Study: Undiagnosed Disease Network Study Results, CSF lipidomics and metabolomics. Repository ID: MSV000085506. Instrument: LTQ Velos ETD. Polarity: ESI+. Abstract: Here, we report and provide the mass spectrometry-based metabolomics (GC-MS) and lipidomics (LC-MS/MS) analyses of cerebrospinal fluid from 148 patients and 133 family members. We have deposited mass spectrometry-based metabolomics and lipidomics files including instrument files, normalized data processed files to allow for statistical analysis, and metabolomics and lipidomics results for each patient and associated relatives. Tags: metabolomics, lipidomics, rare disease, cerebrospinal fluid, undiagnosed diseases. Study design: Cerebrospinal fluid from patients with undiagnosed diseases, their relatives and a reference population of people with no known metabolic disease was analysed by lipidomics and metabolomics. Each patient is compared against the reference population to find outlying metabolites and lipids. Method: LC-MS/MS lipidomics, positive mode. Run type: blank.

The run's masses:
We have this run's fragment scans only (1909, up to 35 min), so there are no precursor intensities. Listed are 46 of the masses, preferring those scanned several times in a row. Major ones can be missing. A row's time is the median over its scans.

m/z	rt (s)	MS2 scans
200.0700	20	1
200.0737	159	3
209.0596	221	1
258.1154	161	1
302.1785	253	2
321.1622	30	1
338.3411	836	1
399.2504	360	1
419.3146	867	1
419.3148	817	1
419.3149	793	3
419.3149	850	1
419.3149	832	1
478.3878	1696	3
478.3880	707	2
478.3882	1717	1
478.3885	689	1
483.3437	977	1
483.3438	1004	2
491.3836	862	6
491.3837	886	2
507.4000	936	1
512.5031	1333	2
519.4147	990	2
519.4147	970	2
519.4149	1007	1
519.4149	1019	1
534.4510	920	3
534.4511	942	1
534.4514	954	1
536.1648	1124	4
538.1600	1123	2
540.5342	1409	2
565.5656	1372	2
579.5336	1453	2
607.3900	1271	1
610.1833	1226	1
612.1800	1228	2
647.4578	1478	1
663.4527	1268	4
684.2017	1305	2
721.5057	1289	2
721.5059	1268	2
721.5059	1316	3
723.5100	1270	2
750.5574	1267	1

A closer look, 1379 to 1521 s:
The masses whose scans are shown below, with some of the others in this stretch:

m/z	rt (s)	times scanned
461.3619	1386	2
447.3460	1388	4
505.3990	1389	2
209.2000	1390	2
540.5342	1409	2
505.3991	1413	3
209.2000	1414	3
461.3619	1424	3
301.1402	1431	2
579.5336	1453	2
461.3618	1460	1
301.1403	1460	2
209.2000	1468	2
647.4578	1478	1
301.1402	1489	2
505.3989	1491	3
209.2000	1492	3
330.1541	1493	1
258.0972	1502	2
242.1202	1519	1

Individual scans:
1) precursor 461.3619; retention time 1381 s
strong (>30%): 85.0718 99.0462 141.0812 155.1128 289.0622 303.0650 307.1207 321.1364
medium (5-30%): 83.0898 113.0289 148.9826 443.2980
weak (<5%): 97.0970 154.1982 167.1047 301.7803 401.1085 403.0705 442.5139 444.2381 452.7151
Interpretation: Composition C29H49O4+; not identified further. This scan alone may not settle the call. Some main peaks are unassigned, so the spectrum may be mixed.

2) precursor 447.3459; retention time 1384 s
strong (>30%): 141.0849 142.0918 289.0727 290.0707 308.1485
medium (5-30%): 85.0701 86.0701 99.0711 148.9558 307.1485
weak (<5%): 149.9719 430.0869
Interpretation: Ion formula probably C28H47O4+. This scan alone may not settle the call. Some main peaks are unassigned, so the spectrum may be mixed.

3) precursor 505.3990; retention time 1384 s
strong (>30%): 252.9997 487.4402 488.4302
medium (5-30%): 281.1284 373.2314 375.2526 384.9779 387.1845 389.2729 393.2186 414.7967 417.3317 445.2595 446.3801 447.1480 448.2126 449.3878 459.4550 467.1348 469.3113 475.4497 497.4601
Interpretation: Ion formula probably C30H53N2O4+. This scan alone may not settle the call. Some main peaks are unassigned, so the spectrum may be mixed.

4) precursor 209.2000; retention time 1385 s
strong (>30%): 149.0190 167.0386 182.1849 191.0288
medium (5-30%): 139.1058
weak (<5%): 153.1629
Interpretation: Ion formula probably C13H25N2+. This scan alone may not settle the call. Some main peaks are unassigned, so the spectrum may be mixed.

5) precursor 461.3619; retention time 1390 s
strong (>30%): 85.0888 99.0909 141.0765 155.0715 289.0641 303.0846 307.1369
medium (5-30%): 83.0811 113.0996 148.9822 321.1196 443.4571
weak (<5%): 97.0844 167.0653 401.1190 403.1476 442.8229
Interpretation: Fragments with one fitting formula: 141.0765 C5H9N4O+, 99.0909 C5H11N2+. No formula scored well. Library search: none.

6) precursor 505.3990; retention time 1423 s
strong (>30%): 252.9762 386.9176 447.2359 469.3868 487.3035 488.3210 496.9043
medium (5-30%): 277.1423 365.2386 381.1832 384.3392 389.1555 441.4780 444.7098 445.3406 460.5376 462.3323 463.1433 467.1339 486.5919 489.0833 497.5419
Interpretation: Ion formula probably C30H53N2O4+. This scan alone may not settle the call. Some main peaks are unassigned, so the spectrum may be mixed.

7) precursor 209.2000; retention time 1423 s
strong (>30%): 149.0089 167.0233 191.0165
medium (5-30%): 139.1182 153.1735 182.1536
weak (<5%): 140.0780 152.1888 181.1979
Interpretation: Composition C13H25N2+; not identified further. This scan alone may not settle the call. Some main peaks are unassigned, so the spectrum may be mixed.

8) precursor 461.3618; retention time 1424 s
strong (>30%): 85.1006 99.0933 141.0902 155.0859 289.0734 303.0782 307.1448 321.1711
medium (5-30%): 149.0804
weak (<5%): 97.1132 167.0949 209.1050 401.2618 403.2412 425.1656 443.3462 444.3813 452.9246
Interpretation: Fragments with one fitting formula: 155.0859 C12H11+, 85.1006 C6H13+. No formula scored well. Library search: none.

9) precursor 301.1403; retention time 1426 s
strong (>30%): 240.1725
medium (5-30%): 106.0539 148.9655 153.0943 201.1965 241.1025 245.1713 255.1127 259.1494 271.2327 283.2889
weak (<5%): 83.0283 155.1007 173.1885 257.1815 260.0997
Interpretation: Composition C16H22NaO4+; not identified further. Another ion of the same compound would help confirm this.

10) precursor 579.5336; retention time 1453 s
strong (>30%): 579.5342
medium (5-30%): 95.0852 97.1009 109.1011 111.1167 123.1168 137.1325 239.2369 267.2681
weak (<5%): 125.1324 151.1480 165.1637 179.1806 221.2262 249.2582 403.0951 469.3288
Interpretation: Ion formula probably C37H71O4+.
Fragment ions:
- m/z 95.0852 C7H11+
- m/z 97.1009 C7H13+
- m/z 109.1011 C8H13+
- m/z 111.1167 C8H15+
- m/z 123.1168 C9H15+
- m/z 125.1324 C9H17+
- m/z 137.1325 C10H17+
- m/z 151.1480 C11H19+
- m/z 165.1637 C12H21+
- m/z 221.2262 C16H29+
- m/z 239.2369 C16H31O+
- m/z 249.2582 C18H33+
- m/z 267.2681 C18H35O+
- m/z 579.5342 C37H71O4+ precursor

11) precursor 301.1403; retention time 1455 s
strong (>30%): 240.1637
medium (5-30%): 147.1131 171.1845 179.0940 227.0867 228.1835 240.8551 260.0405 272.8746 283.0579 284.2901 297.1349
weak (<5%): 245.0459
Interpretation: Ion formula probably C16H22NaO4+. This scan alone may not settle the call.

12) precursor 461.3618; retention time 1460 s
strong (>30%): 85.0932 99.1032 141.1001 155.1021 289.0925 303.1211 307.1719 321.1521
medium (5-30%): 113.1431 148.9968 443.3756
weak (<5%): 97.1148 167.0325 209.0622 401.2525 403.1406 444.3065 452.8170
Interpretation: Ion formula probably C29H49O4+. This scan alone may not settle the call. Some main peaks are unassigned, so the spectrum may be mixed.

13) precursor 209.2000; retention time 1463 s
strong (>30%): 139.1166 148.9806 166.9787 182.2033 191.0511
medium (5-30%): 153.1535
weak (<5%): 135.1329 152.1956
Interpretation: Ion formula probably C13H25N2+. This scan alone may not settle the call. Some main peaks are unassigned, so the spectrum may be mixed.

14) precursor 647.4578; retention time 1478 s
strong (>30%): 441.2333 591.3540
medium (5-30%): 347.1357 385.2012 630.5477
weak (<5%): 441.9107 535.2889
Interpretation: Ion formula probably C42H64O3P+. This scan alone may not settle the call.

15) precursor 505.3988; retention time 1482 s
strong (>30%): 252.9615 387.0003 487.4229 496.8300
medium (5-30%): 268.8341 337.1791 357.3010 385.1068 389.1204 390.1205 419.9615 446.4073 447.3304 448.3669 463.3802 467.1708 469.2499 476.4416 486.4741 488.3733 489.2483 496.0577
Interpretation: Ion formula probably C30H53N2O4+. This scan alone may not settle the call.

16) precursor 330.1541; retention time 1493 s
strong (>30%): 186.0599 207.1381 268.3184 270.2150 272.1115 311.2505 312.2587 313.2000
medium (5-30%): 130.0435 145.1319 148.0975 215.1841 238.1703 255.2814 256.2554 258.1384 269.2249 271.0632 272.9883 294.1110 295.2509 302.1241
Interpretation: Neutral losses: C2H4 to 302.1241. Fragments with one fitting formula: 148.0975 C6H14NO3+. No formula scored well. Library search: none.

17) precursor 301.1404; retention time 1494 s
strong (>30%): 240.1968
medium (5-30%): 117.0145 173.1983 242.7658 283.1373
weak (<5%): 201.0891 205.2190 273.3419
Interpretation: Composition C16H22NaO4+; not identified further. Another ion of the same compound would help confirm this.

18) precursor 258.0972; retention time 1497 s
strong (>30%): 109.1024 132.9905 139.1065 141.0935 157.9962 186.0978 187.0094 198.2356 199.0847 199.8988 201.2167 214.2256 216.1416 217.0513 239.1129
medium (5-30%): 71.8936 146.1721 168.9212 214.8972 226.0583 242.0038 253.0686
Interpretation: No formula scored well. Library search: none.

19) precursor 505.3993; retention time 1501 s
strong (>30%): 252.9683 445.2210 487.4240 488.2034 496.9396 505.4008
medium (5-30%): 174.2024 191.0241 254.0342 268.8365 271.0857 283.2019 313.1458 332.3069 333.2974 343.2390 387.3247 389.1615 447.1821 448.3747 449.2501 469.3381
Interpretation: Ion formula probably C30H53N2O4+. This scan alone may not settle the call. Some main peaks are unassigned, so the spectrum may be mixed.

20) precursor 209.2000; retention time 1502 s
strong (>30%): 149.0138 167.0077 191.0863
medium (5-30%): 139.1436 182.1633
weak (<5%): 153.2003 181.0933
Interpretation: Ion formula probably C13H25N2+. This scan alone may not settle the call. Some main peaks are unassigned, so the spectrum may be mixed.

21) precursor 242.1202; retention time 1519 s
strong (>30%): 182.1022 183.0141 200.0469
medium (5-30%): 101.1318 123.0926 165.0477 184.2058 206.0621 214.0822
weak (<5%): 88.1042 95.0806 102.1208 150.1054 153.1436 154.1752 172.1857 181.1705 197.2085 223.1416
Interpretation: Fragments with one fitting formula: 101.1318 C7H17+. No formula scored well. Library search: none.

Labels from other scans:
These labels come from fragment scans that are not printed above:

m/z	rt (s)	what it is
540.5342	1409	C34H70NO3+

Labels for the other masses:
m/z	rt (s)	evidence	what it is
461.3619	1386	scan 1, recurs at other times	probably C29H49O4+ (the spectrum may be mixed) (perhaps background, or a peak's tail)
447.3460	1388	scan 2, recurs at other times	tentatively C28H47O4+ (the spectrum may be mixed) (perhaps background, or a peak's tail)
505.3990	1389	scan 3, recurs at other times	tentatively C30H53N2O4+ (the spectrum may be mixed) (perhaps background, or a peak's tail)
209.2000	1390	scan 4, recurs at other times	tentatively C13H25N2+ (the spectrum may be mixed) (perhaps background, or a peak's tail)
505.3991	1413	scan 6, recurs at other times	tentatively C30H53N2O4+ (the spectrum may be mixed) (perhaps background, or a peak's tail)
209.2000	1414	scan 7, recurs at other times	probably C13H25N2+ (the spectrum may be mixed) (perhaps background, or a peak's tail)
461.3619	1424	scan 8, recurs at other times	no label (perhaps background, or a peak's tail)
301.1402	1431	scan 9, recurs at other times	probably C16H22NaO4+ (perhaps background, or a peak's tail)
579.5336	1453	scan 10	tentatively C37H71O4+
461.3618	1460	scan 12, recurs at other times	tentatively C29H49O4+ (the spectrum may be mixed) (perhaps background, or a peak's tail)
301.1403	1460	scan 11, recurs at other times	tentatively C16H22NaO4+ (perhaps background, or a peak's tail)
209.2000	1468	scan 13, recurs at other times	tentatively C13H25N2+ (the spectrum may be mixed) (perhaps background, or a peak's tail)
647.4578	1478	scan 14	tentatively C42H64O3P+
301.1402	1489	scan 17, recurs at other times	probably C16H22NaO4+ (perhaps background, or a peak's tail)
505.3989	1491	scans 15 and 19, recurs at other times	tentatively C30H53N2O4+ (perhaps background, or a peak's tail)
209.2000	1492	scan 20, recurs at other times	tentatively C13H25N2+ (the spectrum may be mixed) (perhaps background, or a peak's tail)
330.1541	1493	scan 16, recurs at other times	no label (perhaps background, or a peak's tail)
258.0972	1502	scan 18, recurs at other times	no label (perhaps background, or a peak's tail)
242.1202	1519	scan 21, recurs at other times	no label (perhaps background, or a peak's tail)